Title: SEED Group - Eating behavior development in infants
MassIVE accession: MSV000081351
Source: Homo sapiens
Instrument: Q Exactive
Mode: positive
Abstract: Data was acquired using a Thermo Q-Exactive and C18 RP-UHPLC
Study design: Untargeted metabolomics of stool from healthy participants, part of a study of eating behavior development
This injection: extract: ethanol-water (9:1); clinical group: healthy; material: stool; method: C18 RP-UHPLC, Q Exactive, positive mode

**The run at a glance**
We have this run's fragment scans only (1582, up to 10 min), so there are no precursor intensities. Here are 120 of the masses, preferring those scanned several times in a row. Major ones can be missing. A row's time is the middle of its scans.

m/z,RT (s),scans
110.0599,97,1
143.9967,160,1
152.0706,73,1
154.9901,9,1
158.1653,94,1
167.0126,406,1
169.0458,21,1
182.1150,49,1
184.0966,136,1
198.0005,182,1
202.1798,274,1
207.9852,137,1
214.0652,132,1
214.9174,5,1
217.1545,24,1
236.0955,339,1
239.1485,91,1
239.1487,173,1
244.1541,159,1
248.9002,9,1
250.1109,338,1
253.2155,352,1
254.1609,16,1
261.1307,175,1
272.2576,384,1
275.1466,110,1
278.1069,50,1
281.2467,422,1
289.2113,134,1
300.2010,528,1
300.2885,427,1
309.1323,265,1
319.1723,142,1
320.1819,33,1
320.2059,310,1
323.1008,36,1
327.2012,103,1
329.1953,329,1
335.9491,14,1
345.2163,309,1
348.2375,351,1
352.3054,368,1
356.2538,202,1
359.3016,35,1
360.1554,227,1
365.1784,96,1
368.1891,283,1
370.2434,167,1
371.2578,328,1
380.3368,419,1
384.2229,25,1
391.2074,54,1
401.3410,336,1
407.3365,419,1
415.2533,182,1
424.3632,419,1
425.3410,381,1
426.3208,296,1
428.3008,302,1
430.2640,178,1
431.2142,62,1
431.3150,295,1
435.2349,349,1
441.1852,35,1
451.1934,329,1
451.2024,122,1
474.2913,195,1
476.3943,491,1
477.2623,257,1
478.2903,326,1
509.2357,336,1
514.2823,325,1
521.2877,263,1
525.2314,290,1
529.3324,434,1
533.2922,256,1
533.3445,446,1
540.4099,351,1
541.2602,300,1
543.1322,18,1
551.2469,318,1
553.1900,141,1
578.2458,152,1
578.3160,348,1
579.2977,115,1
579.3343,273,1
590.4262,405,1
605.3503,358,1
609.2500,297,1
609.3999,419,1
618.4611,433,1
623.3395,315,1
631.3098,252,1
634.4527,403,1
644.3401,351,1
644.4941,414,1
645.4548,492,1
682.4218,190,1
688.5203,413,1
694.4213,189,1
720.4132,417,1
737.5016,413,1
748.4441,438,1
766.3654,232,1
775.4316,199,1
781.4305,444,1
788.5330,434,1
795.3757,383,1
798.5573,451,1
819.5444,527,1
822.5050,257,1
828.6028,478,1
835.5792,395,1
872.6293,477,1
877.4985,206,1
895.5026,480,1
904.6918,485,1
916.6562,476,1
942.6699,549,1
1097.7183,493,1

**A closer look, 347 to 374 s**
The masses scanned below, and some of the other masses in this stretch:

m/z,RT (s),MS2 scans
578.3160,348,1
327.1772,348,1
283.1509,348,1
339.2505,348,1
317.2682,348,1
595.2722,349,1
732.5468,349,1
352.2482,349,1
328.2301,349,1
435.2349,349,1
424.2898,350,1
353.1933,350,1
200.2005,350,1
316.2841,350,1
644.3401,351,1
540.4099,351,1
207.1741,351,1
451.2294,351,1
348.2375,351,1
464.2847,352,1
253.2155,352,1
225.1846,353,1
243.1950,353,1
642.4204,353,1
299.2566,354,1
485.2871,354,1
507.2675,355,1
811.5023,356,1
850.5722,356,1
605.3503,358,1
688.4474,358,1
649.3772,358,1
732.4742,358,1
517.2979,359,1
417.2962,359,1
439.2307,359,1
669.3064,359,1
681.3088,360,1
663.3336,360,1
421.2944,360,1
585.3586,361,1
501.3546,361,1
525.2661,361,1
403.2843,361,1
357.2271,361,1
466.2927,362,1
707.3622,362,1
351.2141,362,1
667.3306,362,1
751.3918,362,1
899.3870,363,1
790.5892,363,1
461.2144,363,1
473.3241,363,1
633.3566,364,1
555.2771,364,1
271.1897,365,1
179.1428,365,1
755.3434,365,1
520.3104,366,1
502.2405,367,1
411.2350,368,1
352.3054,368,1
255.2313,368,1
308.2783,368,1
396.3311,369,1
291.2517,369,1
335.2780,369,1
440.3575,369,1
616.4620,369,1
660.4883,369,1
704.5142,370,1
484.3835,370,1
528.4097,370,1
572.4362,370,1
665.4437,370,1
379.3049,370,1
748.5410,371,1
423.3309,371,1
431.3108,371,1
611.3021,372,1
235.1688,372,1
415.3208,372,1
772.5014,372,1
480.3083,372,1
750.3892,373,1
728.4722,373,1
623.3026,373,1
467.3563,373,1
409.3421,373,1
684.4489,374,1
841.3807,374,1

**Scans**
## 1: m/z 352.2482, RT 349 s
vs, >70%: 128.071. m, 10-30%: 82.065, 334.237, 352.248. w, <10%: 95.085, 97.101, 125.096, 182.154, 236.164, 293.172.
The ion is C20H34NO4+.
Annotated peaks: m/z 82.065 C5H8N+ | m/z 95.085 C7H11+ | m/z 97.101 C7H13+ | m/z 125.096 C8H13O+ | m/z 128.071 C6H10NO2+ | m/z 182.154 C11H20NO+ (loss of C9H14O3) | m/z 236.164 C14H22NO2+ (loss of C6H12O2) | m/z 334.237 C20H32NO3+ (loss of H2O) | m/z 352.248 precursor

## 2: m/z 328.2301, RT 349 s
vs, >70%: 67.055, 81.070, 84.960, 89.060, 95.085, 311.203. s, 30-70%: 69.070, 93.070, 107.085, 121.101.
Best ion formula, uncertain: C18H34NO2S+.
Annotated peaks: m/z 67.055 C5H7+ | m/z 69.070 C5H9+ | m/z 81.070 C6H9+ | m/z 93.070 C7H9+ | m/z 95.085 C7H11+ | m/z 107.085 C8H11+ | m/z 121.101 C9H13+ | m/z 311.203 C18H31O2S+ (loss of NH3)

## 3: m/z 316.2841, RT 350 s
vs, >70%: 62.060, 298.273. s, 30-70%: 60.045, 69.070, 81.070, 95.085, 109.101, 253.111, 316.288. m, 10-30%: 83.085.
C18H38NO3+; most likely C18H37NO3 as [M+H]+. No structure assigned.
Annotated peaks: m/z 60.045 C2H6NO+ | m/z 62.060 C2H8NO+ | m/z 69.070 C5H9+ | m/z 81.070 C6H9+ | m/z 83.085 C6H11+ | m/z 95.085 C7H11+ | m/z 109.101 C8H13+ | m/z 298.273 C18H36NO2+ (loss of H2O) | m/z 316.288 precursor

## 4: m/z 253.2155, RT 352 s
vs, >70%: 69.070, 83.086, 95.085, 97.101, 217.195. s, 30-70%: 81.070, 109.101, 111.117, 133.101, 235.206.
The ion is C16H29O2+. Likely class: Fatty Acyls.
Annotated peaks: m/z 69.070 C5H9+ (loss of C11H20O2) | m/z 81.070 C6H9+ (loss of C10H20O2) | m/z 83.086 C6H11+ (loss of C10H18O2) | m/z 95.085 C7H11+ (loss of C9H18O2) | m/z 97.101 C7H13+ (loss of C9H16O2) | m/z 109.101 C8H13+ (loss of C8H16O2) | m/z 111.117 C8H15+ (loss of C8H14O2) | m/z 217.195 C16H25+ (loss of 2 H2O) | m/z 235.206 C16H27O+ (loss of H2O)

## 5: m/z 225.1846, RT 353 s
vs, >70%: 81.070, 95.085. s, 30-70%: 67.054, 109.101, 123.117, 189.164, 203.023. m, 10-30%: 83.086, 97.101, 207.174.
The ion is C14H25O2+.
Annotated peaks: m/z 67.054 C5H7+ (loss of C9H18O2) | m/z 81.070 C6H9+ (loss of C8H16O2) | m/z 83.086 C6H11+ (loss of C8H14O2) | m/z 95.085 C7H11+ (loss of C7H14O2) | m/z 97.101 C7H13+ (loss of C7H12O2) | m/z 109.101 C8H13+ (loss of C6H12O2) | m/z 123.117 C9H15+ (loss of C5H10O2) | m/z 189.164 C14H21+ (loss of 2 H2O) | m/z 207.174 C14H23O+ (loss of H2O)

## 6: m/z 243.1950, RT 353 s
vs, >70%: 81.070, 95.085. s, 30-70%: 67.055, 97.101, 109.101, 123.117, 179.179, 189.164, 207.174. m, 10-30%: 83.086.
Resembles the [M+H]+ spectrum of Nephrosteranic acid (CCCCCCCCCCCC1OC(=O)C(C)C1C(=O)O, m/z 299.2217); the precursor differs by -C3H4O. Ion C14H27O3+, neutral C14H26O3. Treat the relationship as a lead only.
Annotated peaks: m/z 67.055 C5H7+ (loss of C9H20O3) | m/z 81.070 C6H9+ (loss of C8H18O3) | m/z 83.086 C6H11+ (loss of C8H16O3) | m/z 95.085 C7H11+ (loss of C7H16O3) | m/z 97.101 C7H13+ (loss of C7H14O3) | m/z 109.101 C8H13+ (loss of C6H14O3) | m/z 123.117 C9H15+ (loss of C5H12O3) | m/z 179.179 C13H23+ (loss of CH2O2 + H2O) | m/z 189.164 C14H21+ (loss of 3 H2O) | m/z 207.174 C14H23O+ (loss of 2 H2O)

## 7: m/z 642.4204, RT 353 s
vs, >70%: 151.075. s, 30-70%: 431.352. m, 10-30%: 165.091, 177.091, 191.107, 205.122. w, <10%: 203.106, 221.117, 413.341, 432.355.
C34H60NO10+; most likely C34H56O10 as [M+NH4]+. No structure assigned.
Annotated peaks: m/z 151.075 C9H11O2+ | m/z 165.091 C10H13O2+ | m/z 177.091 C11H13O2+ | m/z 191.107 C12H15O2+ | m/z 203.106 C13H15O2+ | m/z 205.122 C13H17O2+ | m/z 221.117 C13H17O3+ | m/z 413.341 C28H45O2+ | m/z 431.352 C28H47O3+

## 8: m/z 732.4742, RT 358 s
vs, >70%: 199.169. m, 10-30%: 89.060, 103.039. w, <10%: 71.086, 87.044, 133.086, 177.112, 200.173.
Tentatively CCCCCCCCCC(=O)OCCOCCOCCOCCOCCOCCOCCOCCOCCOCCOCCOCC(=O)O (C34H66O15, [M+NH4]+). Likely class: Carboxylic acids and derivatives.
Possible structures for C34H66O15 [M+NH4]+ (probability): CCCCCCCCCC(=O)OCCOCCOCCOCCOCCOCCOCCOCCOCCOCCOCCOCC(=O)O (56%) | CCCCCCCCCC(=O)OCCOC(=O)COCCOCCOCCOCCOCCOCCOCCOCCOCCOCCO (in silico) (5%) | not listed (39%)
Annotated peaks: m/z 87.044 C4H7O2+ | m/z 89.060 C4H9O2+ | m/z 103.039 C4H7O3+ | m/z 199.169 C12H23O2+

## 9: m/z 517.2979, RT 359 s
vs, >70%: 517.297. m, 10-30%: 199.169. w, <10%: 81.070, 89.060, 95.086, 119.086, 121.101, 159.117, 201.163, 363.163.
Best ion formula, uncertain: C24H46NaO10+.
Possible structures for C24H46O10 [M+Na]+ (probability): CCCCCCCCCC(=O)OCCOCCOCCOCCOCCOCCOCC(=O)O (43%) | not listed (57%)
Annotated peaks: m/z 81.070 C6H9+ | m/z 89.060 C4H9O2+ | m/z 95.086 C7H11+ | m/z 119.086 C9H11+ | m/z 121.101 C9H13+ | m/z 159.117 C12H15+ | m/z 199.169 C12H23O2+ | m/z 201.163 C15H21+ | m/z 517.297 precursor

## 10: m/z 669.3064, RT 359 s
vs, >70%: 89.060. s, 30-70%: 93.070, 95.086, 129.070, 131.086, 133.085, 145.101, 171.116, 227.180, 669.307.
Small ions: 171.116 C13H15+, 145.101 C11H13+, 131.086 C10H11+, 129.070 C10H9+, 95.086 C7H11+, 93.070 C7H9+, 89.060 C4H9O2+. Ranked ion formulas (unconfirmed): C28H49N2O16+ 0.21; C40H45O9+ 0.15. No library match.

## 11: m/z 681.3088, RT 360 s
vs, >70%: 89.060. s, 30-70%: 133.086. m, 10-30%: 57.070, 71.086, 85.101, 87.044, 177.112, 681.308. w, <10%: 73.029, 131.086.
Small ions: 131.086 C10H11+, 89.060 C4H9O2+, 87.044 C4H7O2+, 85.101 C6H13+, 73.029 C3H5O2+, 71.086 C5H11+, 57.070 C4H9+. Ranked ion formulas (unconfirmed): C32H50NaO14+ 0.21. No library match.

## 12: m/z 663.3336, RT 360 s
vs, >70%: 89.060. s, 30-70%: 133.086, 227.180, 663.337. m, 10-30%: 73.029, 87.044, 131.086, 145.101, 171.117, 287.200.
Small ions: 171.117 C13H15+, 145.101 C11H13+, 131.086 C10H11+, 89.060 C4H9O2+, 87.044 C4H7O2+, 73.029 C3H5O2+. Ranked ion formulas (unconfirmed): C30H51N2O14+ 0.16; C35H51O12+ 0.09. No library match.

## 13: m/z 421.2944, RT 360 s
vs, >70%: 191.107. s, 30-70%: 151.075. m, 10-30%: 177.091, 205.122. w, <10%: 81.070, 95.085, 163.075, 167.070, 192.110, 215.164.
The ion is C25H41O5+.
Annotated peaks: m/z 81.070 C6H9+ | m/z 95.085 C7H11+ | m/z 151.075 C9H11O2+ | m/z 163.075 C10H11O2+ | m/z 167.070 C9H11O3+ | m/z 177.091 C11H13O2+ | m/z 191.107 C12H15O2+ | m/z 205.122 C13H17O2+ | m/z 215.164 C12H23O3+

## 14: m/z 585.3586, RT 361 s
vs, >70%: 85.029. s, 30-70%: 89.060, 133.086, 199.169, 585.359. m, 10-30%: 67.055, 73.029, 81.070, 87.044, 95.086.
Small ions: 95.086 C7H11+, 89.060 C4H9O2+, 87.044 C4H7O2+, 85.029 C4H5O2+, 81.070 C6H9+, 73.029 C3H5O2+, 67.055 C5H7+. Ranked ion formulas (unconfirmed): C26H53N2O12+ 0.09. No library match.

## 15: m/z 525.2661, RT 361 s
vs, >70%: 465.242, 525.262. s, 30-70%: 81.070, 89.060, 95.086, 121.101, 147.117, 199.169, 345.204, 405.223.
Losses from the precursor: C6H12O6 to 345.204. Small ions: 147.117 C11H15+, 121.101 C9H13+, 95.086 C7H11+, 89.060 C4H9O2+, 81.070 C6H9+. Ranked ion formulas (unconfirmed): C22H41N2O12+ 0.21. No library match.

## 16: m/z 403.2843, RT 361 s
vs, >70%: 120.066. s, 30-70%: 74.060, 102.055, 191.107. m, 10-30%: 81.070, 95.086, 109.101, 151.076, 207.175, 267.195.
Best ion formula, uncertain: C25H39O4+. A better scan would help confirm this. Much of the strong signal is not assigned to this ion.

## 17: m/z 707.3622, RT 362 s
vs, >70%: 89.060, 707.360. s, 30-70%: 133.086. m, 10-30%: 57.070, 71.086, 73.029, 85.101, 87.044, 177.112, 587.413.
Small ions: 89.060 C4H9O2+, 87.044 C4H7O2+, 85.101 C6H13+, 73.029 C3H5O2+, 71.086 C5H11+, 57.070 C4H9+. Ranked ion formulas (unconfirmed): C37H55O13+ 0.48. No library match.

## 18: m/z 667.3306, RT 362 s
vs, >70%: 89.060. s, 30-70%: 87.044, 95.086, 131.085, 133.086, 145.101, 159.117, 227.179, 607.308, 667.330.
C32H52NaO13+; most likely C32H52O13 as [M+Na]+. No structure assigned. This ion alone may not settle the call.
Annotated peaks: m/z 87.044 C4H7O2+ | m/z 89.060 C4H9O2+ | m/z 95.086 C7H11+ | m/z 131.085 C10H11+ | m/z 145.101 C11H13+ | m/z 159.117 C12H15+ | m/z 227.179 C17H23+ | m/z 607.308 C30H48NaO11+ (loss of C2H4O2) | m/z 667.330 precursor

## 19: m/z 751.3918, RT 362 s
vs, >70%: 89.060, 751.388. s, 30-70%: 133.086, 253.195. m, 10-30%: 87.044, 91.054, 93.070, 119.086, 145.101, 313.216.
Small ions: 145.101 C11H13+, 119.086 C9H11+, 93.070 C7H9+, 91.054 C7H7+, 89.060 C4H9O2+, 87.044 C4H7O2+. Ranked ion formulas (unconfirmed): C39H59O14+ 0.15. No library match.

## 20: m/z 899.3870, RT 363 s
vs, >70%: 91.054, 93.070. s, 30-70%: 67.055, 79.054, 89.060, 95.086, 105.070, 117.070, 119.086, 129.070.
Small ions: 129.070 C10H9+, 119.086 C9H11+, 117.070 C9H9+, 105.070 C8H9+, 95.086 C7H11+, 93.070 C7H9+, 91.054 C7H7+, 89.060 C4H9O2+, 79.054 C6H7+, 67.055 C5H7+. No formula scored well. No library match.

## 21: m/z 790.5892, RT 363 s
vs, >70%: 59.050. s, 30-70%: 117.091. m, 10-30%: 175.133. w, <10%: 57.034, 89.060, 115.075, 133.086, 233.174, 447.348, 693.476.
Likely CC(O)COC(C)COC(C)COC(C)COC(C)COC(C)COC(C)COC(C)COC(C)COC(C)COC(C)COC(C)COC(C)CO (C39H80O14, [M+NH4]+).
Possible structures for C39H80O14 [M+NH4]+ (probability): CC(O)COC(C)COC(C)COC(C)COC(C)COC(C)COC(C)COC(C)COC(C)COC(C)COC(C)COC(C)COC(C)CO (77%) | not listed (23%)
Annotated peaks: m/z 57.034 C3H5O+ | m/z 59.050 C3H7O+ | m/z 89.060 C4H9O2+ from *COC(C)CO | m/z 115.075 C6H11O2+ | m/z 117.091 C6H13O2+ | m/z 175.133 C9H19O3+

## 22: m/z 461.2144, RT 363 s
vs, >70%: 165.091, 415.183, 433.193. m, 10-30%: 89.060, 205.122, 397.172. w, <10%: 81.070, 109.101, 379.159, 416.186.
Small ions: 109.101 C8H13+, 89.060 C4H9O2+, 81.070 C6H9+. No formula scored well. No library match.

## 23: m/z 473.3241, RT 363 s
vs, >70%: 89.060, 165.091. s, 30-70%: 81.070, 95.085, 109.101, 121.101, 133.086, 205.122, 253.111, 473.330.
Small ions: 121.101 C9H13+, 109.101 C8H13+, 95.085 C7H11+, 89.060 C4H9O2+, 81.070 C6H9+. No formula scored well. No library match.

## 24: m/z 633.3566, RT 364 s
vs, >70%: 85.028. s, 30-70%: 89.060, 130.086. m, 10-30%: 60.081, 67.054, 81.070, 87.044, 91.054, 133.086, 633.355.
Small ions: 91.054 C7H7+, 89.060 C4H9O2+, 87.044 C4H7O2+, 85.028 C4H5O2+, 81.070 C6H9+, 67.054 C5H7+, 60.081 C3H10N+. Ranked ion formulas (unconfirmed): C34H53N2O7S+ 0.10. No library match.

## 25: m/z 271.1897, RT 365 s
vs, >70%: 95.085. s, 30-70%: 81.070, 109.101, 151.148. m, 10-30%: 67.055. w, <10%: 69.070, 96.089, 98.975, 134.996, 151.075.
C15H27O4+; most likely C15H26O4 as [M+H]+. No structure assigned.
Annotated peaks: m/z 67.055 C5H7+ | m/z 69.070 C5H9+ | m/z 81.070 C6H9+ (loss of C9H18O4) | m/z 95.085 C7H11+ (loss of C8H16O4) | m/z 109.101 C8H13+ (loss of C7H14O4) | m/z 151.148 C11H19+ (loss of C4H8O4)

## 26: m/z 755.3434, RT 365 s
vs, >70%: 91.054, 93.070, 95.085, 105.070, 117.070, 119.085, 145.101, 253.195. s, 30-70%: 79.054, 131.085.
Ranked ion formulas (unconfirmed): C32H55N2O18+ 0.81; C44H51O11+ 0.12. Assuming C32H55N2O18+: fragments: 253.195 C19H25+, 145.101 C11H13+, 131.085 C10H11+, 119.085 C9H11+, 117.070 C9H9+, 105.070 C8H9+, 95.085 C7H11+, 93.070 C7H9+, 91.054 C7H7+, 79.054 C6H7+. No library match.

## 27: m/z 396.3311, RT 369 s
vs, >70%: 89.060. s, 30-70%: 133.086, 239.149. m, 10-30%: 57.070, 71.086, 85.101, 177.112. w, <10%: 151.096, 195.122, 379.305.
[M+NH4]+ of C20H42O6; a weak lead is 2-[2-[2-[2-(2-decoxyethoxy)ethoxy]ethoxy]ethoxy]ethanol, CCCCCCCCCCOCCOCCOCCOCCOCCO or something close to it. Likely class: Organooxygen compounds.
Annotated peaks: m/z 57.070 C4H9+ | m/z 71.086 C5H11+ | m/z 85.101 C6H13+ | m/z 89.060 C4H9O2+ | m/z 151.096 C6H15O4+ | m/z 177.112 C8H17O4+ | m/z 195.122 C8H19O5+ | m/z 239.149 C10H23O6+ (loss of C10H23N) | m/z 379.305 C20H43O6+ (loss of NH3)

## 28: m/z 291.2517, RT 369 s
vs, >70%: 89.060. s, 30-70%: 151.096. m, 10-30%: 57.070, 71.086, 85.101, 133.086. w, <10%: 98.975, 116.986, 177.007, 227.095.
[M+H]+ of C16H34O4; a weak lead is 2-[2-(2-decoxyethoxy)ethoxy]ethanol, CCCCCCCCCCOCCOCCOCCO or something close to it. Likely class: Organooxygen compounds.
Annotated peaks: m/z 57.070 C4H9+ | m/z 71.086 C5H11+ | m/z 85.101 C6H13+ | m/z 151.096 C6H15O4+ (loss of C10H20)

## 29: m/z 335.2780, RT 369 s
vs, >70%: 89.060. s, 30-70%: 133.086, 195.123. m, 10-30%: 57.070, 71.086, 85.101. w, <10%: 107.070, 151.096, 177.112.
[M+H]+ of C18H38O5; a weak lead is 2-[2-[2-(2-decoxyethoxy)ethoxy]ethoxy]ethanol, CCCCCCCCCCOCCOCCOCCOCCO or something close to it.
Annotated peaks: m/z 57.070 C4H9+ | m/z 71.086 C5H11+ | m/z 85.101 C6H13+ | m/z 107.070 C4H11O3+ | m/z 151.096 C6H15O4+ (loss of C12H24O) | m/z 195.123 C8H19O5+ (loss of C10H20)

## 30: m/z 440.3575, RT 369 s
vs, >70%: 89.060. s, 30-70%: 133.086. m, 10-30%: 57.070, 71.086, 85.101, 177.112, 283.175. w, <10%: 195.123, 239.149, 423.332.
[M+NH4]+ of C22H46O7; a weak lead is CCCCCCCCCCOCCOCCOCCOCCOCCOCCO or something close to it.
Annotated peaks: m/z 57.070 C4H9+ | m/z 71.086 C5H11+ | m/z 85.101 C6H13+ | m/z 89.060 C4H9O2+ | m/z 177.112 C8H17O4+ | m/z 283.175 C12H27O7+ (loss of C10H23N) | m/z 423.332 C22H47O7+ (loss of NH3)

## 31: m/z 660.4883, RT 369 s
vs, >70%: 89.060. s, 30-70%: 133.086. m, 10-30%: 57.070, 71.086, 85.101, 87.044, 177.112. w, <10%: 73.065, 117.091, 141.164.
[M+NH4]+ of C32H66O12; a weak lead is CCCCCCCCCCOCCOCCOCCOCCOCCOCCOCCOCCOCCOCCOCCO or something close to it.
Annotated peaks: m/z 57.070 C4H9+ | m/z 71.086 C5H11+ | m/z 73.065 C4H9O+ | m/z 85.101 C6H13+ | m/z 87.044 C4H7O2+ | m/z 89.060 C4H9O2+ | m/z 117.091 C6H13O2+ | m/z 177.112 C8H17O4+

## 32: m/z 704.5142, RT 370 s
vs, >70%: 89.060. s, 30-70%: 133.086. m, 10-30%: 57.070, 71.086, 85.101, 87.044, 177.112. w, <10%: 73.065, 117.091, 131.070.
[M+NH4]+ of C34H70O13; a weak lead is CCCCCCCCCCOCCOCCOCCOCCOCCOCCOCCOCCOCCOCCOCCOCCO or something close to it. Likely class: Organooxygen compounds.
Annotated peaks: m/z 57.070 C4H9+ | m/z 71.086 C5H11+ | m/z 73.065 C4H9O+ | m/z 85.101 C6H13+ | m/z 87.044 C4H7O2+ | m/z 89.060 C4H9O2+ | m/z 117.091 C6H13O2+ | m/z 177.112 C8H17O4+

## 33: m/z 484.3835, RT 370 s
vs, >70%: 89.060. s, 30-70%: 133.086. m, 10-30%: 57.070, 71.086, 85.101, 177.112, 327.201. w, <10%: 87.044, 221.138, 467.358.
[M+NH4]+ of C24H50O8; a weak lead is CCCCCCCCCCOCCOCCOCCOCCOCCOCCOCCO or something close to it. Likely class: Organooxygen compounds.
Annotated peaks: m/z 57.070 C4H9+ | m/z 71.086 C5H11+ | m/z 85.101 C6H13+ | m/z 89.060 C4H9O2+ | m/z 177.112 C8H17O4+ | m/z 327.201 C14H31O8+ (loss of C10H23N)

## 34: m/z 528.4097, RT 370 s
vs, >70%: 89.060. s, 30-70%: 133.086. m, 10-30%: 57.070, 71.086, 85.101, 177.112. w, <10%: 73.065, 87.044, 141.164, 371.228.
[M+NH4]+ of C26H54O9; probably CCCCCCCCCCOCCOCCOCCOCCOCCOCCOCCOCCO or a near isomer.
Annotated peaks: m/z 57.070 C4H9+ | m/z 71.086 C5H11+ | m/z 85.101 C6H13+ | m/z 87.044 C4H7O2+ | m/z 89.060 C4H9O2+ | m/z 177.112 C8H17O4+ | m/z 371.228 C16H35O9+ (loss of C10H23N)

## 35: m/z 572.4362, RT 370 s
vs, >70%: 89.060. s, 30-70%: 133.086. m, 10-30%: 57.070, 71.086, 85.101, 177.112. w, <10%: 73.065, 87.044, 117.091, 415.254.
[M+NH4]+ of C28H58O10; a weak lead is CCCCCCCCCCOCCOCCOCCOCCOCCOCCOCCOCCOCCO or something close to it.
Annotated peaks: m/z 57.070 C4H9+ | m/z 71.086 C5H11+ | m/z 73.065 C4H9O+ | m/z 85.101 C6H13+ | m/z 87.044 C4H7O2+ | m/z 89.060 C4H9O2+ | m/z 177.112 C8H17O4+

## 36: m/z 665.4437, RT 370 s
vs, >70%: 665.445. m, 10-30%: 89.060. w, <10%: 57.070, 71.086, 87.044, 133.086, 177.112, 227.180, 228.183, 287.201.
Comes out with scan 31, and the two masses fit one molecule, C32H66O12, as [M+NH4]+ there and [M+Na]+ here. [M+Na]+ of C32H66O12; a weak lead is CCCCCCCCCCOCCOCCOCCOCCOCCOCCOCCOCCOCCOCCOCCO or something close to it. Likely class: Organooxygen compounds. This ion alone may not settle the call.
Annotated peaks: m/z 57.070 C4H9+ | m/z 71.086 C5H11+ | m/z 87.044 C4H7O2+ | m/z 89.060 C4H9O2+ | m/z 177.112 C8H17O4+ | m/z 227.180 C17H23+ | m/z 287.201 C19H27O2+ | m/z 665.445 precursor

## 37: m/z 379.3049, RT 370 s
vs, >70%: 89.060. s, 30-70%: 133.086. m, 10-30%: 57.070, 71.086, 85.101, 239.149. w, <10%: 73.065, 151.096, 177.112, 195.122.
Appears at about the same time as scan 27, and the two masses fit one molecule, C20H42O6, as [M+NH4]+ there and [M+H]+ here. [M+H]+ of C20H42O6; a weak lead is 2-[2-[2-[2-(2-decoxyethoxy)ethoxy]ethoxy]ethoxy]ethanol, CCCCCCCCCCOCCOCCOCCOCCOCCO or something close to it.
Annotated peaks: m/z 57.070 C4H9+ | m/z 71.086 C5H11+ | m/z 85.101 C6H13+ | m/z 89.060 C4H9O2+ | m/z 177.112 C8H17O4+ | m/z 239.149 C10H23O6+ (loss of C10H20)

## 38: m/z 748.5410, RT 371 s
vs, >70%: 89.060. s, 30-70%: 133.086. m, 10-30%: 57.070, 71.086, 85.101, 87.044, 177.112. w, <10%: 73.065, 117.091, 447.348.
[M+NH4]+ of C36H74O14; a weak lead is CCCCCCCCCCOCCOCCOCCOCCOCCOCCOCCOCCOCCOCCOCCOCCOCCO or something close to it.
Annotated peaks: m/z 57.070 C4H9+ | m/z 71.086 C5H11+ | m/z 73.065 C4H9O+ | m/z 85.101 C6H13+ | m/z 87.044 C4H7O2+ | m/z 89.060 C4H9O2+ | m/z 117.091 C6H13O2+ | m/z 177.112 C8H17O4+

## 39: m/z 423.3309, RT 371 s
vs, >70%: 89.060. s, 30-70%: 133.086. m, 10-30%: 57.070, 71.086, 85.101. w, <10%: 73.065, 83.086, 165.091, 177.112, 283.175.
Appears at about the same time as scan 30, and together they fit one molecule, C22H46O7, as [M+NH4]+ there and [M+H]+ here. [M+H]+ of C22H46O7; a weak lead is CCCCCCCCCCOCCOCCOCCOCCOCCOCCO or something close to it.
Annotated peaks: m/z 57.070 C4H9+ | m/z 71.086 C5H11+ | m/z 73.065 C4H9O+ | m/z 85.101 C6H13+ | m/z 89.060 C4H9O2+ | m/z 165.091 C10H13O2+ | m/z 177.112 C8H17O4+

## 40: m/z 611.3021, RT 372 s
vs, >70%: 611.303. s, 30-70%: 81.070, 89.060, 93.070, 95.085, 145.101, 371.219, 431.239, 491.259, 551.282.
Losses from the precursor: C2H4O2 to 551.282, C6H12O6 to 431.239. Small ions: 145.101 C11H13+, 95.085 C7H11+, 93.070 C7H9+, 89.060 C4H9O2+, 81.070 C6H9+. Ranked ion formulas (unconfirmed): C29H48NaO12+ 0.16. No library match.

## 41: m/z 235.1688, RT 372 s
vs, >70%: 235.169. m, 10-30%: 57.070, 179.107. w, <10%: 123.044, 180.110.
Likely 3,5-Ditert-butyl-4-hydroxybenzaldehyde, CC(C)(C)c1cc(C=O)cc(C(C)(C)C)c1O (C15H22O2, [M+H]+).
Possible structures for C15H22O2 [M+H]+ (probability): 3,5-Ditert-butyl-4-hydroxybenzaldehyde, CC(C)(C)c1cc(C=O)cc(C(C)(C)C)c1O (88%) | 3,5-Di-tert-butylsalicylaldehyde, CC(C)(C)c1cc(C=O)c(O)c(C(C)(C)C)c1 (6%) | not listed (6%)
Annotated peaks: m/z 57.070 C4H9+ from *C(C)(C)C | m/z 123.044 C7H7O2+ (loss of C8H16) | m/z 179.107 C11H15O2+ from *c1cc(C=O)cc(C(C)(C)C)c1O | m/z 235.169 precursor

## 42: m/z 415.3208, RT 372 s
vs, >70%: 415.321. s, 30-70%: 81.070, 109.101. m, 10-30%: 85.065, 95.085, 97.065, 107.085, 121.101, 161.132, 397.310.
Level 3: related to the [M+H-H2O]+ ion of cholestan-6-oxo-3,5-diol (LMST01010126), CC(C)CCCC(C)C1CCC2C3CC(=O)C4(O)CC(O)CCC4(C)C3CCC12C, with +O -H2 (+13.9793 Da). Ion formula C27H43O3+. The scaffold is a hypothesis.
Annotated peaks: m/z 81.070 C6H9+ | m/z 85.065 C5H9O+ | m/z 95.085 C7H11+ | m/z 97.065 C6H9O+ | m/z 107.085 C8H11+ | m/z 109.101 C8H13+ | m/z 121.101 C9H13+ | m/z 161.132 C12H17+ | m/z 397.310 C27H41O2+ (loss of H2O) | m/z 415.321 precursor

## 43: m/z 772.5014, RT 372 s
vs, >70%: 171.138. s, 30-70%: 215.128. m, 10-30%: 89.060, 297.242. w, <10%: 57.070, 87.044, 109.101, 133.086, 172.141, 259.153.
Best ion formula, uncertain: C35H75NNaO15+. This ion alone may not settle the call.
Annotated peaks: m/z 57.070 C4H9+ | m/z 89.060 C4H9O2+ | m/z 171.138 C10H19O2+ | m/z 215.128 C11H19O4+ | m/z 259.153 C13H23O5+ | m/z 297.242 C18H33O3+

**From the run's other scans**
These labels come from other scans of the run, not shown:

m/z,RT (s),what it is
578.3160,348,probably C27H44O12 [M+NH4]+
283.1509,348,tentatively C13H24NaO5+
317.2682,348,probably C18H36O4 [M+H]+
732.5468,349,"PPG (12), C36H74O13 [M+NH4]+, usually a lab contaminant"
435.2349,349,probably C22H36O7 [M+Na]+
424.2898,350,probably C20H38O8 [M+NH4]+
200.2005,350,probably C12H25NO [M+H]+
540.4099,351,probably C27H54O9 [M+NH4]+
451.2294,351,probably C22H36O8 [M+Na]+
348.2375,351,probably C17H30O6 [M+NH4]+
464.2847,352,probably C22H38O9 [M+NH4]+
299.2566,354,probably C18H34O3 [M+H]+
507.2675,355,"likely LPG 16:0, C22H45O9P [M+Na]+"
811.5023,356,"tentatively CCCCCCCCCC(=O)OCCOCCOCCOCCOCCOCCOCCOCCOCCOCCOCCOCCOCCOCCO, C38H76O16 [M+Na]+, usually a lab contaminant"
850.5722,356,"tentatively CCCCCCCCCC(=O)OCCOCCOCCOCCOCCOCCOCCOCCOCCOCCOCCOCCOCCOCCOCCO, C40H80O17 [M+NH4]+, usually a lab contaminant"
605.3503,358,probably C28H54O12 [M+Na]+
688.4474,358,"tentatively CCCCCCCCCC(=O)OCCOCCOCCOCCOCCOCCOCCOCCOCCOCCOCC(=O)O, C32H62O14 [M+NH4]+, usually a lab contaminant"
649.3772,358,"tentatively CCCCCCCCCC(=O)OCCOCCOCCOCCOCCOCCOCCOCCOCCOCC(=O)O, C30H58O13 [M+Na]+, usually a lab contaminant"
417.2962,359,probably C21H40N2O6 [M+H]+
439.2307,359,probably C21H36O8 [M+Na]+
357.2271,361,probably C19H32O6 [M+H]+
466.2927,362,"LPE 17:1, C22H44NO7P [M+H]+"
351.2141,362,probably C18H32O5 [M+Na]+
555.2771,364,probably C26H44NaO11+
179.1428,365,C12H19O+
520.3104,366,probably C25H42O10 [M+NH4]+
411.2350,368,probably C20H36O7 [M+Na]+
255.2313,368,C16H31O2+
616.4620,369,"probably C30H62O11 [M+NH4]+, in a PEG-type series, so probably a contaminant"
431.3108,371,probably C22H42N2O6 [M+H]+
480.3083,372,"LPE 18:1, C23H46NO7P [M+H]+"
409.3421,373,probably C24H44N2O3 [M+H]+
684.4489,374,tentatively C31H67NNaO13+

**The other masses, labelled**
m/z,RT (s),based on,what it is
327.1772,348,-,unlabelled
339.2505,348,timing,probably [M+Na]+ of the molecule that gives 317.2682 (C18H36O4)
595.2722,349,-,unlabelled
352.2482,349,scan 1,C20H34NO4+
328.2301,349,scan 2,tentatively C18H34NO2S+
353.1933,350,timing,probably [M+Na]+ of the molecule that gives 348.2375 (C17H30O6)
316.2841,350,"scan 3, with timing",probably [M+NH4]+ of the molecule that gives 299.2566 (C18H34O3)
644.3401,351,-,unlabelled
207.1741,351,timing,probably [M+H-2H2O]+ of the molecule that gives 243.1950 (C14H26O3)
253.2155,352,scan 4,C16H29O2+
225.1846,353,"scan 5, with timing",probably [M+H-H2O]+ of the molecule that gives 243.1950 (C14H26O3)
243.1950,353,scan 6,probably C14H26O3 [M+H]+
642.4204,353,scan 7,probably C34H56O10 [M+NH4]+
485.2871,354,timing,probably [M+H]+ of the molecule that gives 507.2675 (likely LPG 16:0)
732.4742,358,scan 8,"tentatively CCCCCCCCCC(=O)OCCOCCOCCOCCOCCOCCOCCOCCOCCOCCOCCOCC(=O)O, C34H66O15 [M+NH4]+, usually a lab contaminant"
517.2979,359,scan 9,tentatively C24H46NaO10+
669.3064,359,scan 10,unlabelled
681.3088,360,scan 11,unlabelled
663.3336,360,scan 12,unlabelled
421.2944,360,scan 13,C25H41O5+
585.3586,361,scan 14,unlabelled
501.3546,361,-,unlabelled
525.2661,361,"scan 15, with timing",probably [M+Na]+ of the molecule that gives 520.3104 (C25H42O10)
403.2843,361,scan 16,tentatively C25H39O4+ (the spectrum may be mixed)
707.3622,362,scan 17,unlabelled
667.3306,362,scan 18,probably C32H52O13 [M+Na]+
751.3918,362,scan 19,unlabelled
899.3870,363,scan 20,unlabelled
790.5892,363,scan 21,"likely CC(O)COC(C)COC(C)COC(C)COC(C)COC(C)COC(C)COC(C)COC(C)COC(C)COC(C)COC(C)COC(C)CO, C39H80O14 [M+NH4]+, usually a lab contaminant"
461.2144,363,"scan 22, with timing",probably [M+2Na-H]+ of the molecule that gives 439.2307 (C21H36O8)
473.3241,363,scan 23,unlabelled
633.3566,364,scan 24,unlabelled
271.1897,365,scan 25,probably C15H26O4 [M+H]+
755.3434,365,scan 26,unlabelled
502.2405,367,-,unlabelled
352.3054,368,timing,"probably [M+NH4]+ of the molecule that gives 335.2780 (C18H38O5), usually a lab contaminant"
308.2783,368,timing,"probably [M+NH4]+ of the molecule that gives 291.2517 (tentatively 2-[2-(2-decoxyethoxy)ethoxy]ethanol or an isomer), usually a lab contaminant"
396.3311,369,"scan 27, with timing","probably [M+NH4]+ of the molecule that gives 379.3049 (C20H42O6), usually a lab contaminant"
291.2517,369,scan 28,"tentatively 2-[2-(2-decoxyethoxy)ethoxy]ethanol or an isomer, C16H34O4 [M+H]+, usually a lab contaminant"
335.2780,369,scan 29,"tentatively 2-[2-[2-(2-decoxyethoxy)ethoxy]ethoxy]ethanol or an isomer, C18H38O5 [M+H]+, usually a lab contaminant"
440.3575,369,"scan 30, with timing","probably [M+NH4]+ of the molecule that gives 423.3309 (tentatively CCCCCCCCCCOCCOCCOCCOCCOCCOCCO or an isomer), usually a lab contaminant"
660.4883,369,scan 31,"tentatively CCCCCCCCCCOCCOCCOCCOCCOCCOCCOCCOCCOCCOCCOCCO or an isomer, C32H66O12 [M+NH4]+, usually a lab contaminant"
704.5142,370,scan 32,"tentatively CCCCCCCCCCOCCOCCOCCOCCOCCOCCOCCOCCOCCOCCOCCOCCO or an isomer, C34H70O13 [M+NH4]+, usually a lab contaminant"
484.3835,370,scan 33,"tentatively CCCCCCCCCCOCCOCCOCCOCCOCCOCCOCCO or an isomer, C24H50O8 [M+NH4]+, usually a lab contaminant"
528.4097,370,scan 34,"likely CCCCCCCCCCOCCOCCOCCOCCOCCOCCOCCOCCO or an isomer, C26H54O9 [M+NH4]+, usually a lab contaminant"
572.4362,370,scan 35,"tentatively CCCCCCCCCCOCCOCCOCCOCCOCCOCCOCCOCCOCCO or an isomer, C28H58O10 [M+NH4]+, usually a lab contaminant"
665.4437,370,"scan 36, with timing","probably [M+Na]+ of the molecule that gives 660.4883 (tentatively CCCCCCCCCCOCCOCCOCCOCCOCCOCCOCCOCCOCCOCCOCCO or an isomer), usually a lab contaminant"
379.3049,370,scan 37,"tentatively 2-[2-[2-[2-(2-decoxyethoxy)ethoxy]ethoxy]ethoxy]ethanol or an isomer, C20H42O6 [M+H]+, usually a lab contaminant"
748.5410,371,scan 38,"tentatively CCCCCCCCCCOCCOCCOCCOCCOCCOCCOCCOCCOCCOCCOCCOCCOCCO or an isomer, C36H74O14 [M+NH4]+, usually a lab contaminant"
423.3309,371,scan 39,"tentatively CCCCCCCCCCOCCOCCOCCOCCOCCOCCO or an isomer, C22H46O7 [M+H]+, usually a lab contaminant"
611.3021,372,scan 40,unlabelled
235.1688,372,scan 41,"likely 3,5-Ditert-butyl-4-hydroxybenzaldehyde, C15H22O2 [M+H]+, usually a lab contaminant"
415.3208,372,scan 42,C27H43O3+
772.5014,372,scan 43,tentatively C35H75NNaO15+
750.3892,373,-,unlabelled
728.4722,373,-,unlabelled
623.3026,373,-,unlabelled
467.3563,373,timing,"probably [M+H]+ of the molecule that gives 484.3835 (tentatively CCCCCCCCCCOCCOCCOCCOCCOCCOCCOCCO or an isomer), usually a lab contaminant"
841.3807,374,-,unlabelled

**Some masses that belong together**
- At 348 s, 2 masses probably come from one molecule, C18H36O4: 317.2682 [M+H]+ and 339.2505 [M+Na]+.
- At 351 s, 2 masses probably come from one molecule, C17H30O6: 348.2375 [M+NH4]+ and 353.1933 [M+Na]+.
- At 353 s, 3 masses probably come from one molecule, C14H26O3: 243.1950 [M+H]+, 225.1846 [M+H-H2O]+ and 207.1741 [M+H-2H2O]+.
- At 354 s, 2 masses probably come from one molecule, C18H34O3: 299.2566 [M+H]+ and 316.2841 [M+NH4]+.
- At 355 s, 2 masses probably come from one molecule, likely LPG 16:0 (C22H45O9P): 507.2675 [M+Na]+ and 485.2871 [M+H]+.
- At 359 s, 2 masses probably come from one molecule, C21H36O8: 439.2307 [M+Na]+ and 461.2144 [M+2Na-H]+.
- At 366 s, 2 masses probably come from one molecule, C25H42O10: 520.3104 [M+NH4]+ and 525.2661 [M+Na]+.
- At 369 s, 2 masses probably come from one molecule, tentatively 2-[2-(2-decoxyethoxy)ethoxy]ethanol or an isomer (C16H34O4), usually a lab contaminant: 291.2517 [M+H]+ and 308.2783 [M+NH4]+.
- At 369 s, 2 masses probably come from one molecule, tentatively 2-[2-[2-(2-decoxyethoxy)ethoxy]ethoxy]ethanol or an isomer (C18H38O5), usually a lab contaminant: 335.2780 [M+H]+ and 352.3054 [M+NH4]+.
- At 369 s, 2 masses probably come from one molecule, tentatively CCCCCCCCCCOCCOCCOCCOCCOCCOCCOCCOCCOCCOCCOCCO or an isomer (C32H66O12), usually a lab contaminant: 660.4883 [M+NH4]+ and 665.4437 [M+Na]+.
- At 370 s, 2 masses probably come from one molecule, tentatively CCCCCCCCCCOCCOCCOCCOCCOCCOCCOCCO or an isomer (C24H50O8), usually a lab contaminant: 484.3835 [M+NH4]+ and 467.3563 [M+H]+.
- At 370 s, 2 masses probably come from one molecule, tentatively 2-[2-[2-[2-(2-decoxyethoxy)ethoxy]ethoxy]ethoxy]ethanol or an isomer (C20H42O6), usually a lab contaminant: 379.3049 [M+H]+ and 396.3311 [M+NH4]+.
- At 371 s, 2 masses probably come from one molecule, tentatively CCCCCCCCCCOCCOCCOCCOCCOCCOCCO or an isomer (C22H46O7), usually a lab contaminant: 423.3309 [M+H]+ and 440.3575 [M+NH4]+.